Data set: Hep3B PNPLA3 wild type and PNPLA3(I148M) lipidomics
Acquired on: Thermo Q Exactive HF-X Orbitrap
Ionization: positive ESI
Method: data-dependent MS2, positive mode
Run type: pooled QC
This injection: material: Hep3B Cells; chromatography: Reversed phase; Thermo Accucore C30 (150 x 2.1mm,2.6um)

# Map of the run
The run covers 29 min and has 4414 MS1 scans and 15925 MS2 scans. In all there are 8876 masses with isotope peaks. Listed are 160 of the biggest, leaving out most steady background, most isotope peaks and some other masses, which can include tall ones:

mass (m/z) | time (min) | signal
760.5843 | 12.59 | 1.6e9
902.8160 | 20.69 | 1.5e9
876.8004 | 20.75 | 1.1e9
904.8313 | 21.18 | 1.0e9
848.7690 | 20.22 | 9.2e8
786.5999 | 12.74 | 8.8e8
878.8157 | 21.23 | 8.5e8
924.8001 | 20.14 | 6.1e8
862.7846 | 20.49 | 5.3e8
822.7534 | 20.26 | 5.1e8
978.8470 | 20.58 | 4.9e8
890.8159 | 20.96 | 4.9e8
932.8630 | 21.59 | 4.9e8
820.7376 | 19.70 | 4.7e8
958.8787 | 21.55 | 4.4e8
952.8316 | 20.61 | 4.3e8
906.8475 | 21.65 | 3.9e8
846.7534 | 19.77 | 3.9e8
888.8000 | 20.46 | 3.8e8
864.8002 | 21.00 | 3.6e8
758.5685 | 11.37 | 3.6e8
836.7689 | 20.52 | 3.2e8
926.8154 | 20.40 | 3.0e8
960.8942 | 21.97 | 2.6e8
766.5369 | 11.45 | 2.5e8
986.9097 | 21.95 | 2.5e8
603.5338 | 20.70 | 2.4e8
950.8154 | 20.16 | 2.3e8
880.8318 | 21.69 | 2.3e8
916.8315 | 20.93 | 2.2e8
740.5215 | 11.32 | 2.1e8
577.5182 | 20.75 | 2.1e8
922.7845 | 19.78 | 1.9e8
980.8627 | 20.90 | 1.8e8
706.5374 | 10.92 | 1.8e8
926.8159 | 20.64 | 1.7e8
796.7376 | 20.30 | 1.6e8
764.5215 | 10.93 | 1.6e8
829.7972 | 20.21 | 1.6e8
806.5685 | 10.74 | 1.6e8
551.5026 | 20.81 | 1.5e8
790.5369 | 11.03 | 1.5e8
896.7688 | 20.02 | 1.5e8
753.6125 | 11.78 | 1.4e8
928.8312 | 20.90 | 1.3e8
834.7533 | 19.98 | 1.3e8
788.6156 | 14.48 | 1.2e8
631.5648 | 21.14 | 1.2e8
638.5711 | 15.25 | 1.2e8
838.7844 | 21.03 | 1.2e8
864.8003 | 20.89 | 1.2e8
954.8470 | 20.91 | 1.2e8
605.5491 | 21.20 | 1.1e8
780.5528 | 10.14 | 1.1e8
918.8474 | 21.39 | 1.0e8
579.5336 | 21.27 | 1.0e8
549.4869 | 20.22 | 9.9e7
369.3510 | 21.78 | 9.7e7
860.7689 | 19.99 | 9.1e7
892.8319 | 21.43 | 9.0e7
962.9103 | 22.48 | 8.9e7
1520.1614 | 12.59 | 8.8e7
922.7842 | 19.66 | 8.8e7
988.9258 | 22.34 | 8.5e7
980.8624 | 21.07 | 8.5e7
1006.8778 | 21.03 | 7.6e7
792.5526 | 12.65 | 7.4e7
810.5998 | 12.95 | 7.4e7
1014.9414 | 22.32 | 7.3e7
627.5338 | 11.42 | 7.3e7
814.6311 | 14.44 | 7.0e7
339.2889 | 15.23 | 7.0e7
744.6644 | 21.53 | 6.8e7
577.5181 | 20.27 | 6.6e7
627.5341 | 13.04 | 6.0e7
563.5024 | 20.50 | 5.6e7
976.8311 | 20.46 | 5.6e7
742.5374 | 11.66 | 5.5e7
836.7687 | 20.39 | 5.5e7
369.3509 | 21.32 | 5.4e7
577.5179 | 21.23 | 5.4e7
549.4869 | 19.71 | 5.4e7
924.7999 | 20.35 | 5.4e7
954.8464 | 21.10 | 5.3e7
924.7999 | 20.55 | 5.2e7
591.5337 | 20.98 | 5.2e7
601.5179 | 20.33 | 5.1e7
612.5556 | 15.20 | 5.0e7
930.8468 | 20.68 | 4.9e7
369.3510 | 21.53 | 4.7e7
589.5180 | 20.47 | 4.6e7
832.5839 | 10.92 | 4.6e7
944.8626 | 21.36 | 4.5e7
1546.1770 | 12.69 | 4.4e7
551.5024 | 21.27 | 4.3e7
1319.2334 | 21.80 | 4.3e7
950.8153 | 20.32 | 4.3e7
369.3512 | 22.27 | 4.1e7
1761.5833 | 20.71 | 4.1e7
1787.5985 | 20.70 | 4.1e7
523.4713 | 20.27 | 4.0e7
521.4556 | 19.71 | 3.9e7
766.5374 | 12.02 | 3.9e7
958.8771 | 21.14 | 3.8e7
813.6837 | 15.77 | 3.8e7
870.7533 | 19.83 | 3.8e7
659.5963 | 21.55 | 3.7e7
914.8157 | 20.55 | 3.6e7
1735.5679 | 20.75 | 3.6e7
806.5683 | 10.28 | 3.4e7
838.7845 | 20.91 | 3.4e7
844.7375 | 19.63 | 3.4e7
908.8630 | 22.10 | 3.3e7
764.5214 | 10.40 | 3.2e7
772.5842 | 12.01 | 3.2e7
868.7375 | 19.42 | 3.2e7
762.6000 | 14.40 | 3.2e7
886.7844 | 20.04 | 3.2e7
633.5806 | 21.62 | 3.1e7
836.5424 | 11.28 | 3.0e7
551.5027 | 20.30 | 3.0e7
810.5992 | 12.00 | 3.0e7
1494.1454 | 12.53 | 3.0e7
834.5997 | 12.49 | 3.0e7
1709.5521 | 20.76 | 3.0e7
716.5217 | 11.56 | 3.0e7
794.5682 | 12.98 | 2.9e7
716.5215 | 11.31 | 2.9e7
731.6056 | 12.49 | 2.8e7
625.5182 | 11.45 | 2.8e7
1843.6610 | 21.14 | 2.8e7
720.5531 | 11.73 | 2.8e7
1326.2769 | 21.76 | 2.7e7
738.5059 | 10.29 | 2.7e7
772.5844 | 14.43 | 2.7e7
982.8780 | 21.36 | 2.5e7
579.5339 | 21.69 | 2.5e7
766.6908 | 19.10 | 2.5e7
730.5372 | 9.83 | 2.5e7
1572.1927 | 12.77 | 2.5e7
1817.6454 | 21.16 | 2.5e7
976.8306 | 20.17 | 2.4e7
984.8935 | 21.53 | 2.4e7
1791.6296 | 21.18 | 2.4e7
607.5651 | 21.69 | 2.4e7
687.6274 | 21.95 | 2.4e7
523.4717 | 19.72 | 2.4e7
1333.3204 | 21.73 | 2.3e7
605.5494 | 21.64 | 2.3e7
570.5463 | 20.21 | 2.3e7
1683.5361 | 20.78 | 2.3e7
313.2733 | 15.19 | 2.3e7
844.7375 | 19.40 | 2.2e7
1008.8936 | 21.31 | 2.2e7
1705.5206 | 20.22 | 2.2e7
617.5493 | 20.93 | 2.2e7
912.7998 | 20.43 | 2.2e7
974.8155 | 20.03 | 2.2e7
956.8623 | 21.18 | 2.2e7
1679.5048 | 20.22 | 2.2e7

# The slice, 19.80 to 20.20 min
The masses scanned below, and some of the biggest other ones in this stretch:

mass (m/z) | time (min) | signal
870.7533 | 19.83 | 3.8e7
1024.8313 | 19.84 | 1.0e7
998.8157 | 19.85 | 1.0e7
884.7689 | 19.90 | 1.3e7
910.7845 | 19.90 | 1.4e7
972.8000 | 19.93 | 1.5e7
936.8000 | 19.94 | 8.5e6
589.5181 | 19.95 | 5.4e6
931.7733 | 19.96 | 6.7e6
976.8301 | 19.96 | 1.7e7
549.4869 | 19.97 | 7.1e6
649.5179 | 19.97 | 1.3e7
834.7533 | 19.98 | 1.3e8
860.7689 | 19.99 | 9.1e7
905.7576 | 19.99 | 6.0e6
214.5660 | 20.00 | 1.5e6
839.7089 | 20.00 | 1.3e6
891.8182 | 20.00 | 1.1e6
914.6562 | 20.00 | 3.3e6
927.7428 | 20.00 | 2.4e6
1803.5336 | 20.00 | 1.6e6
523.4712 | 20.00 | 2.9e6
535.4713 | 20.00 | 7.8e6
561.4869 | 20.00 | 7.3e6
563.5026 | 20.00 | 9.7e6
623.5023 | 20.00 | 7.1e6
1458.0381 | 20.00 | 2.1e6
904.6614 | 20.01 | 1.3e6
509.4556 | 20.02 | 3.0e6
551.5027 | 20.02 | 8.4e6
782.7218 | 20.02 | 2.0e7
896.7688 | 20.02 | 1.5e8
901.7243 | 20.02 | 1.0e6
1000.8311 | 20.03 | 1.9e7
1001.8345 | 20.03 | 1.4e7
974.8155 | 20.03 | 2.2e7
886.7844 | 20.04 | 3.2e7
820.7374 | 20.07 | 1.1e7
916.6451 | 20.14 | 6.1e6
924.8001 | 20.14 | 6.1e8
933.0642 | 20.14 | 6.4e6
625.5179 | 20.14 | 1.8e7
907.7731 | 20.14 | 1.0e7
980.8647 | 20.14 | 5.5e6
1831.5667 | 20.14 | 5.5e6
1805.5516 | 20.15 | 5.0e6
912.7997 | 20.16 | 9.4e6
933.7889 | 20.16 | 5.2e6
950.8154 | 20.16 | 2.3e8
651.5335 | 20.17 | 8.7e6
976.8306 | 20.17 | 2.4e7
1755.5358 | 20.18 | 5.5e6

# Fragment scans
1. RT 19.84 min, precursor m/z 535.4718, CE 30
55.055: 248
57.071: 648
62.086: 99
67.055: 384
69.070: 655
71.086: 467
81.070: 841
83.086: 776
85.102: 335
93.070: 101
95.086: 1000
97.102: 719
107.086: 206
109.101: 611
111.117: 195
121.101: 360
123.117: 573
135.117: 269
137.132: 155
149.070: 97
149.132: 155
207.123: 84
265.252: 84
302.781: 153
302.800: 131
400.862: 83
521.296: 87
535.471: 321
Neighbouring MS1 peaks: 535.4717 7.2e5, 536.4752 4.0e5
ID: Best ion formula, uncertain: C34H63O4+.
Peak assignments: 535.471 C34H63O4+ (precursor) | 149.132 C11H17+ | 137.132 C10H17+ | 135.117 C10H15+ | 123.117 C9H15+ | 121.101 C9H13+ | 111.117 C8H15+ | 109.101 C8H13+ | 107.086 C8H11+ | 97.102 C7H13+ | 95.086 C7H11+ | 93.070 C7H9+ | 85.102 C6H13+ | 83.086 C6H11+ | 81.070 C6H9+ | 71.086 C5H11+ | 69.070 C5H9+ | 67.055 C5H7+ | 57.071 C4H9+ | 55.055 C4H7+

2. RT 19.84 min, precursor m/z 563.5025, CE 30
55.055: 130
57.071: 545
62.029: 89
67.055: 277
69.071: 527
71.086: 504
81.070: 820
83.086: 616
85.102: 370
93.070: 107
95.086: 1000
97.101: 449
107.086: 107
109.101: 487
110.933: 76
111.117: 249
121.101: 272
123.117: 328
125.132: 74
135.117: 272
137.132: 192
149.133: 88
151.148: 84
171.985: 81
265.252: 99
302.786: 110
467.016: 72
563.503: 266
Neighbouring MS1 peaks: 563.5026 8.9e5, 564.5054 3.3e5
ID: The ion is C36H67O4+.
Peak assignments: 563.503 C36H67O4+ (precursor) | 151.148 C11H19+ | 149.133 C11H17+ | 137.132 C10H17+ | 135.117 C10H15+ | 125.132 C9H17+ | 123.117 C9H15+ | 121.101 C9H13+ | 111.117 C8H15+ | 109.101 C8H13+ | 107.086 C8H11+ | 97.101 C7H13+ | 95.086 C7H11+ | 93.070 C7H9+ | 85.102 C6H13+ | 83.086 C6H11+ | 81.070 C6H9+ | 71.086 C5H11+ | 69.071 C5H9+ | 67.055 C5H7+ | 57.071 C4H9+ | 55.055 C4H7+

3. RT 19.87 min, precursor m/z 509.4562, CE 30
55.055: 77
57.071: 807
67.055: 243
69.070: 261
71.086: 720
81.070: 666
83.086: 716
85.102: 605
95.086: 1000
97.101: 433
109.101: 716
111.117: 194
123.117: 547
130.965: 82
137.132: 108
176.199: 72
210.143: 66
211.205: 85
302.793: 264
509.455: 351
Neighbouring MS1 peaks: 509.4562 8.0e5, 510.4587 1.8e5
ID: The ion is C32H61O4+. Class: Glycerolipids.
Peak assignments: 509.455 C32H61O4+ (precursor) | 211.205 C14H27O+ | 137.132 C10H17+ | 123.117 C9H15+ | 111.117 C8H15+ | 109.101 C8H13+ | 97.101 C7H13+ | 95.086 C7H11+ | 85.102 C6H13+ | 83.086 C6H11+ | 81.070 C6H9+ | 71.086 C5H11+ | 69.070 C5H9+ | 67.055 C5H7+ | 57.071 C4H9+ | 55.055 C4H7+

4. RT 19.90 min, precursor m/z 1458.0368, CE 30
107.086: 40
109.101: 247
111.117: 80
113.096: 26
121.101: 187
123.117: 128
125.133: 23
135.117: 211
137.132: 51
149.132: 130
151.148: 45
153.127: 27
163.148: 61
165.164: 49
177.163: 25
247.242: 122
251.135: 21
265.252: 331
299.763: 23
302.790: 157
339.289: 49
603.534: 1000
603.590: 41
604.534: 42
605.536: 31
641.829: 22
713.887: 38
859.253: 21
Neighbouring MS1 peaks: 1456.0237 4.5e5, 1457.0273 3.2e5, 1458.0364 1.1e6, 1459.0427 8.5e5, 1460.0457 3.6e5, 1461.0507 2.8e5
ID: The ion is C81H151O17P2+.
Peak assignments: 265.252 C18H33O+ | 247.242 C18H31+ | 165.164 C12H21+ | 163.148 C12H19+ | 151.148 C11H19+ | 149.132 C11H17+ | 137.132 C10H17+ | 135.117 C10H15+ | 123.117 C9H15+ | 121.101 C9H13+ | 111.117 C8H15+ | 109.101 C8H13+

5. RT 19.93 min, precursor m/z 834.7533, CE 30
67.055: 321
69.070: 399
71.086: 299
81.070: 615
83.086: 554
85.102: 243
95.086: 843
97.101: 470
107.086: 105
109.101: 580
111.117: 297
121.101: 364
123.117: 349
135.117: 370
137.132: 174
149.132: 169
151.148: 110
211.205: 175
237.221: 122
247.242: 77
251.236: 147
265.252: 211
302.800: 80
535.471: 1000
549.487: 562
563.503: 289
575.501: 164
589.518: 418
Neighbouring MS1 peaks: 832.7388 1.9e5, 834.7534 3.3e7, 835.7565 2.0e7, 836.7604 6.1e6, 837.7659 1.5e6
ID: triacylglycerol; TG 49:2; C52H96O6; [M+NH4]+.
Peak assignments: 563.503 C36H67O4+ | 247.242 C18H31+ | 237.221 C16H29O+ | 211.205 C14H27O+ | 151.148 C11H19+ | 149.132 C11H17+ | 137.132 C10H17+ | 135.117 C10H15+ | 123.117 C9H15+ | 121.101 C9H13+ | 111.117 C8H15+ | 109.101 C8H13+ | 107.086 C8H11+ | 97.101 C7H13+ | 95.086 C7H11+ | 85.102 C6H13+ | 83.086 C6H11+ | 81.070 C6H9+ | 71.086 C5H11+ | 69.070 C5H9+ | 67.055 C5H7+

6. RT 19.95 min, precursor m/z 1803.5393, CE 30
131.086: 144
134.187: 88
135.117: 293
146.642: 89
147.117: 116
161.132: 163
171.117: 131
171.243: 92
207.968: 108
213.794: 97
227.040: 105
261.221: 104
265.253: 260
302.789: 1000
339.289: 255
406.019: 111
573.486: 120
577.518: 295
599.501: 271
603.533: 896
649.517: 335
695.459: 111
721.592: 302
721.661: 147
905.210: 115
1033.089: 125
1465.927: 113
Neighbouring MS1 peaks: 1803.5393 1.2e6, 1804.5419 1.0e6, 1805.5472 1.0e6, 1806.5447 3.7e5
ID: Best ion formula, uncertain: C116H204NO12+. This ion alone may not settle the call. Much of the strong signal is not assigned to this ion.

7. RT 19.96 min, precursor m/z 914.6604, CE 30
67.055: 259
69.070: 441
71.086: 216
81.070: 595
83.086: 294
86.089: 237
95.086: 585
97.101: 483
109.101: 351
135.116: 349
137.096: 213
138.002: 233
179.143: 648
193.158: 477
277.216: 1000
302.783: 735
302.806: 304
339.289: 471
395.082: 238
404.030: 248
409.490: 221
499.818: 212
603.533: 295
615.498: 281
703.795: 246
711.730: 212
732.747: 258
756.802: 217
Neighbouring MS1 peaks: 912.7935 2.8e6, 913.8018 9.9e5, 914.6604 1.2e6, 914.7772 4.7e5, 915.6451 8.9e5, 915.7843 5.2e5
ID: Unknown.

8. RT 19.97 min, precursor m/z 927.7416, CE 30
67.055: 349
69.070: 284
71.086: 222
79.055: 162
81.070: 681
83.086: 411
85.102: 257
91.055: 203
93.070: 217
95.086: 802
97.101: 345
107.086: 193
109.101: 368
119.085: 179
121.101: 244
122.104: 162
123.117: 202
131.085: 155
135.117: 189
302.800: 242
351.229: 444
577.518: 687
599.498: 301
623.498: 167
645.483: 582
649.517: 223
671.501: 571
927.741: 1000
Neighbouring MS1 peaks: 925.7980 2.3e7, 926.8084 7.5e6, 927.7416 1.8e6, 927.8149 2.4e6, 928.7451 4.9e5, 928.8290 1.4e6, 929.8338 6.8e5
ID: Best ion formula, uncertain: C59H100NaO6+. The spectrum may be mixed.
Peak assignments: 927.741 C59H100NaO6+ (precursor) | 671.501 C43H68NaO4+ | 649.517 C41H70NaO4+ | 577.518 C35H70NaO4+ | 135.117 C10H15+ | 131.085 C10H11+ | 123.117 C9H15+ | 121.101 C9H13+ | 119.085 C9H11+ | 109.101 C8H13+ | 107.086 C8H11+ | 97.101 C7H13+ | 95.086 C7H11+ | 93.070 C7H9+ | 91.055 C7H7+ | 85.102 C6H13+ | 83.086 C6H11+ | 81.070 C6H9+ | 79.055 C6H7+ | 71.086 C5H11+ | 69.070 C5H9+ | 67.055 C5H7+

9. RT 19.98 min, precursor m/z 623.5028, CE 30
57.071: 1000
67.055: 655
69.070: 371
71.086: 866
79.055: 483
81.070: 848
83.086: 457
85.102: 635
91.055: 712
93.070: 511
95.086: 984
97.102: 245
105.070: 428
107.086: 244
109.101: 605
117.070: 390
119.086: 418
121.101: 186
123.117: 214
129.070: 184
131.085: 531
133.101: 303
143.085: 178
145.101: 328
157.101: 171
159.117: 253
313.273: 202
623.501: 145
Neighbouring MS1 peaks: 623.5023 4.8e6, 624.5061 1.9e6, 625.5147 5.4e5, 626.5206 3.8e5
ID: Best ion formula, uncertain: C41H67O4+.
Peak assignments: 623.501 C41H67O4+ (precursor) | 159.117 C12H15+ | 157.101 C12H13+ | 145.101 C11H13+ | 143.085 C11H11+ | 133.101 C10H13+ | 131.085 C10H11+ | 129.070 C10H9+ | 123.117 C9H15+ | 121.101 C9H13+ | 119.086 C9H11+ | 117.070 C9H9+ | 109.101 C8H13+ | 107.086 C8H11+ | 105.070 C8H9+ | 97.102 C7H13+ | 95.086 C7H11+ | 93.070 C7H9+ | 91.055 C7H7+ | 85.102 C6H13+ | 83.086 C6H11+ | 81.070 C6H9+ | 79.055 C6H7+ | 71.086 C5H11+ | 69.070 C5H9+ | 67.055 C5H7+ | 57.071 C4H9+

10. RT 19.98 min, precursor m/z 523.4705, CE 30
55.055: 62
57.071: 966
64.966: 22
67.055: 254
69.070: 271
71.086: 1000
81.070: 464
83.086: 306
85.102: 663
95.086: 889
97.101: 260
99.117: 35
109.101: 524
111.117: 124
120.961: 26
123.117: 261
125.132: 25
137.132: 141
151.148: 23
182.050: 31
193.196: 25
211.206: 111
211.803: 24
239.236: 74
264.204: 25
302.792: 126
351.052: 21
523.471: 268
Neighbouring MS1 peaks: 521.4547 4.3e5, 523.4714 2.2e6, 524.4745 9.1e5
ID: The ion is C33H63O4+.
Peak assignments: 523.471 C33H63O4+ (precursor) | 239.236 C16H31O+ | 211.206 C14H27O+ | 137.132 C10H17+ | 123.117 C9H15+ | 111.117 C8H15+ | 109.101 C8H13+ | 97.101 C7H13+ | 95.086 C7H11+ | 85.102 C6H13+ | 83.086 C6H11+ | 81.070 C6H9+ | 71.086 C5H11+ | 69.070 C5H9+ | 67.055 C5H7+ | 57.071 C4H9+ | 55.055 C4H7+

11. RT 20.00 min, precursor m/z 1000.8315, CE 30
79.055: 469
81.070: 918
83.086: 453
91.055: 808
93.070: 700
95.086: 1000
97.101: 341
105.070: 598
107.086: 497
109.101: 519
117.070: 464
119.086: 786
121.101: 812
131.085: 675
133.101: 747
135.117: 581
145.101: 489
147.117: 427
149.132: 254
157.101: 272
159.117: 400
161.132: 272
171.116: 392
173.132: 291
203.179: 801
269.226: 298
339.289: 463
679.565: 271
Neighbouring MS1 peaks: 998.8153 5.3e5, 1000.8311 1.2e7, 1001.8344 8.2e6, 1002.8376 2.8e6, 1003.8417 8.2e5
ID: Best ion formula, uncertain: C65H110NO6+.
Peak assignments: 203.179 C15H23+ | 173.132 C13H17+ | 171.116 C13H15+ | 161.132 C12H17+ | 159.117 C12H15+ | 157.101 C12H13+ | 149.132 C11H17+ | 147.117 C11H15+ | 145.101 C11H13+ | 135.117 C10H15+ | 133.101 C10H13+ | 131.085 C10H11+ | 121.101 C9H13+ | 119.086 C9H11+ | 117.070 C9H9+ | 109.101 C8H13+ | 107.086 C8H11+ | 105.070 C8H9+ | 97.101 C7H13+ | 95.086 C7H11+ | 93.070 C7H9+ | 91.055 C7H7+ | 83.086 C6H11+ | 81.070 C6H9+ | 79.055 C6H7+

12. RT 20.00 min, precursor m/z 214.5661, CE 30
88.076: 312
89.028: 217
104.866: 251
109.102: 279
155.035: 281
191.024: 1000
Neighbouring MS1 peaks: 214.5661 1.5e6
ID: No annotation.

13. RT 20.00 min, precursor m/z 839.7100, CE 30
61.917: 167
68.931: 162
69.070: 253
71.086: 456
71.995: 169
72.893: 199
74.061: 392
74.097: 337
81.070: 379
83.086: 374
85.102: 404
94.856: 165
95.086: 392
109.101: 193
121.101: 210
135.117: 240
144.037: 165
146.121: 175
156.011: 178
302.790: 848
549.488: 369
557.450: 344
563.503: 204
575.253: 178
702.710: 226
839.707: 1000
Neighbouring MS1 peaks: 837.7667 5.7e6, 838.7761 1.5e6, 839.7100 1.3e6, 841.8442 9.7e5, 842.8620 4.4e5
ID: Comes out with scan 5, and together they fit one molecule, C52H96O6, as [M+NH4]+ there and [M+Na]+ here. Without that clue: Unknown.

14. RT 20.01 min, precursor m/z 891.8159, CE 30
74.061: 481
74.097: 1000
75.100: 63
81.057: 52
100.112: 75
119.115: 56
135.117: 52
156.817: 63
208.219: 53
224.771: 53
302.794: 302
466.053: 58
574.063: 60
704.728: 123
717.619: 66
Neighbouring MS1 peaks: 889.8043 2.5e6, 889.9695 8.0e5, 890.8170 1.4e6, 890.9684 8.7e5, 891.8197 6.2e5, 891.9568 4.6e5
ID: Unassigned.

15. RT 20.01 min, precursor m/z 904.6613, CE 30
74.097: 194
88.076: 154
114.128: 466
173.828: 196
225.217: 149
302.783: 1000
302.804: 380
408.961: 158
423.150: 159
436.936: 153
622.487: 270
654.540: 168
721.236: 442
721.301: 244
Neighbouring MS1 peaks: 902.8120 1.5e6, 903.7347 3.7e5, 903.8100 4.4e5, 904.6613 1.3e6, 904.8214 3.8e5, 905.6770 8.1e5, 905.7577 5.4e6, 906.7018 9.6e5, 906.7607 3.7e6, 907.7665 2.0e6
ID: No annotation.

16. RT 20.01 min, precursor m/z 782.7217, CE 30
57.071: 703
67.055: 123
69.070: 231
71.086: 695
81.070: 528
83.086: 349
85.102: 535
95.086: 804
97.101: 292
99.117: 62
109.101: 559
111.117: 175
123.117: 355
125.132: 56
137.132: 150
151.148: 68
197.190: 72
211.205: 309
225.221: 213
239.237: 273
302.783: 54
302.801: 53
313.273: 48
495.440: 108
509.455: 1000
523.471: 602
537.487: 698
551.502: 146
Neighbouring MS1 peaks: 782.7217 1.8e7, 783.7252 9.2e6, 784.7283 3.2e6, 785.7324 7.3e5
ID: [M+NH4]+ of TG 45:0, C48H92O6 (rule-based lipid annotation).
Peak assignments: 495.440 C31H59O4+ | 239.237 C16H31O+ | 225.221 C15H29O+ | 211.205 C14H27O+ | 197.190 C13H25O+ | 151.148 C11H19+ | 137.132 C10H17+ | 125.132 C9H17+ | 123.117 C9H15+ | 111.117 C8H15+ | 109.101 C8H13+ | 99.117 C7H15+ | 97.101 C7H13+ | 95.086 C7H11+ | 85.102 C6H13+ | 83.086 C6H11+ | 81.070 C6H9+ | 71.086 C5H11+ | 69.070 C5H9+ | 67.055 C5H7+ | 57.071 C4H9+

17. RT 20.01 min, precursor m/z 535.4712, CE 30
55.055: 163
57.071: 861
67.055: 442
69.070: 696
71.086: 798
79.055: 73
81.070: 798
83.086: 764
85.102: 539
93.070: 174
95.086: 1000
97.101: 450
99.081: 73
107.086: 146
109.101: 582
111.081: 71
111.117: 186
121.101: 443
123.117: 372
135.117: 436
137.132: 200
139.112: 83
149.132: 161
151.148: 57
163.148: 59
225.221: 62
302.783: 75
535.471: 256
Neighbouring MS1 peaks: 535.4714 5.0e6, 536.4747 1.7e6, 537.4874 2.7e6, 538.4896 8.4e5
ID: The ion is C34H63O4+.
Peak assignments: 535.471 C34H63O4+ (precursor) | 225.221 C15H29O+ | 163.148 C12H19+ | 151.148 C11H19+ | 149.132 C11H17+ | 139.112 C9H15O+ | 137.132 C10H17+ | 135.117 C10H15+ | 123.117 C9H15+ | 121.101 C9H13+ | 111.117 C8H15+ | 111.081 C7H11O+ | 109.101 C8H13+ | 107.086 C8H11+ | 99.081 C6H11O+ | 97.101 C7H13+ | 95.086 C7H11+ | 93.070 C7H9+ | 85.102 C6H13+ | 83.086 C6H11+ | 81.070 C6H9+ | 79.055 C6H7+ | 71.086 C5H11+ | 69.070 C5H9+ | 67.055 C5H7+ | 57.071 C4H9+ | 55.055 C4H7+

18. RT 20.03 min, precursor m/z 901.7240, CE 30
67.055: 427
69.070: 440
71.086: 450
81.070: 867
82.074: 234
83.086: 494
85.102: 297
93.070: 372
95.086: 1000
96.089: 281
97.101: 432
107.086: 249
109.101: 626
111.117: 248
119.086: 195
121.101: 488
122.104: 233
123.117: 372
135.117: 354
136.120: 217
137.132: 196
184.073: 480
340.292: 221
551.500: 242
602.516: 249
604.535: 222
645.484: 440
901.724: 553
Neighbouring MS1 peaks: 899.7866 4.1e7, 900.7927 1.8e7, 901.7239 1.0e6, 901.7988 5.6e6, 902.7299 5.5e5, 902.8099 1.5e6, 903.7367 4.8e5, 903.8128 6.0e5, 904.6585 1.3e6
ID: Not annotated. The spectrum may be mixed.

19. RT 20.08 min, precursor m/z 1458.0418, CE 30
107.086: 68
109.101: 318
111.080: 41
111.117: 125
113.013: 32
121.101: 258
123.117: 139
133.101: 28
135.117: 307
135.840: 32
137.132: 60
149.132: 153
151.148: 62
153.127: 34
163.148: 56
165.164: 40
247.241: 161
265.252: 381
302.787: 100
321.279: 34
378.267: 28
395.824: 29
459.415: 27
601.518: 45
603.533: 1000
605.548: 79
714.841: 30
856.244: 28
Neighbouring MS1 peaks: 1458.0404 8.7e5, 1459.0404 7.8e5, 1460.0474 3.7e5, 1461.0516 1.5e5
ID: The ion is C81H151O17P2+.

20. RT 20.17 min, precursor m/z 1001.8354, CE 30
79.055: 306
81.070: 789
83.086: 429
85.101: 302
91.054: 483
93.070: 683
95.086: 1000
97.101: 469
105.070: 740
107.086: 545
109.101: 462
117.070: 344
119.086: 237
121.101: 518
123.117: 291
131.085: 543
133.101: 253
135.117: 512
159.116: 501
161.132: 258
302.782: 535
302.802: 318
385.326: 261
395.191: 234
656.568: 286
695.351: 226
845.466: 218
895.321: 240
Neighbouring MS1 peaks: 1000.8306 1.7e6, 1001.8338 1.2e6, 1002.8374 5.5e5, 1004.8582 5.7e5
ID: Unknown.

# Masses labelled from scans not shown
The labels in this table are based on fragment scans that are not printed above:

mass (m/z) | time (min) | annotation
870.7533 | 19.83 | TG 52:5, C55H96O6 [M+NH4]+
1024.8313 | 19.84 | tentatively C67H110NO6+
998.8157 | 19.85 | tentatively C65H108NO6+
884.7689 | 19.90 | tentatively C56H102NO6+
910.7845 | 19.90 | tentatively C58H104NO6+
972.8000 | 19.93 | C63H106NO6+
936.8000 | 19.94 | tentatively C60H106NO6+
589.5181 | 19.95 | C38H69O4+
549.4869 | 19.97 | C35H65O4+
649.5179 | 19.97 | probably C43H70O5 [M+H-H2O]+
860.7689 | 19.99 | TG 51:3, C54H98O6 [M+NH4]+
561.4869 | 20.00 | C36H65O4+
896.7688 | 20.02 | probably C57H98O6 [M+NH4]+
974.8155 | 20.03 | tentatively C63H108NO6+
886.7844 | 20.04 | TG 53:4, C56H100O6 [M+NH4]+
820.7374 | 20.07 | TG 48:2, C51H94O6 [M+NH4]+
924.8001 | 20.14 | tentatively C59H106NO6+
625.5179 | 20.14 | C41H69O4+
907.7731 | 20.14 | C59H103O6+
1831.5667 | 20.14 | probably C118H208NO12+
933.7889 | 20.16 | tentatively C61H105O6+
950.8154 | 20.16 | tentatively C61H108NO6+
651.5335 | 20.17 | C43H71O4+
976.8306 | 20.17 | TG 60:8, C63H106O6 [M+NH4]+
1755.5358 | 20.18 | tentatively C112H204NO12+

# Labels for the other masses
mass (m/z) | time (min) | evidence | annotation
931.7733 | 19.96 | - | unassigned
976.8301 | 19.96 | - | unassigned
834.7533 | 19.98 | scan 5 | TG 49:2, C52H96O6 [M+NH4]+
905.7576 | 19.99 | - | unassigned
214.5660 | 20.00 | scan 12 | unassigned
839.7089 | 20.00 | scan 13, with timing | probably [M+Na]+ of the molecule that gives 834.7533 (TG 49:2)
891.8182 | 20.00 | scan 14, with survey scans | probably an isotope peak of 890.8143
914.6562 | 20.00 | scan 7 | unassigned
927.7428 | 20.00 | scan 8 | tentatively C59H100NaO6+ (the spectrum may be mixed)
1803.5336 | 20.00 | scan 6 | tentatively C116H204NO12+ (the spectrum may be mixed)
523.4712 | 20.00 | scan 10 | C33H63O4+
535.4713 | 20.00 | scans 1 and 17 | tentatively C34H63O4+
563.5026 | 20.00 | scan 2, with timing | C36H67O4+, probably an in-source fragment of the molecule that gives 834.7533 (TG 49:2)
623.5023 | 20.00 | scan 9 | tentatively C41H67O4+
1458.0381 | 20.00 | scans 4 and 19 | C81H151O17P2+
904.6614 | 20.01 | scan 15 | unassigned
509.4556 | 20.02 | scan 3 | C32H61O4+
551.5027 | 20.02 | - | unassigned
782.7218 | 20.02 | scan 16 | TG 45:0, C48H92O6 [M+NH4]+
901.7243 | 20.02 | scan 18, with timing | probably [M+Na]+ of the molecule that gives 896.7688 (C57H98O6)
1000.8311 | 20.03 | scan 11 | tentatively C65H110NO6+
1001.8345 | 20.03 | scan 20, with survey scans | probably an isotope peak of 1000.8311
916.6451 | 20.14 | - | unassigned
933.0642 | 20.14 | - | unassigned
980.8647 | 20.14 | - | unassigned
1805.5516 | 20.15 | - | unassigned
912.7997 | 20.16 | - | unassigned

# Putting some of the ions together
- At 19.98 min, 3 masses probably come from one molecule, TG 49:2 (C52H96O6): 834.7533 [M+NH4]+, 839.7089 [M+Na]+ and 563.5026 fragment.
- At 20.02 min, 2 masses probably come from one molecule, C57H98O6: 896.7688 [M+NH4]+ and 901.7243 [M+Na]+.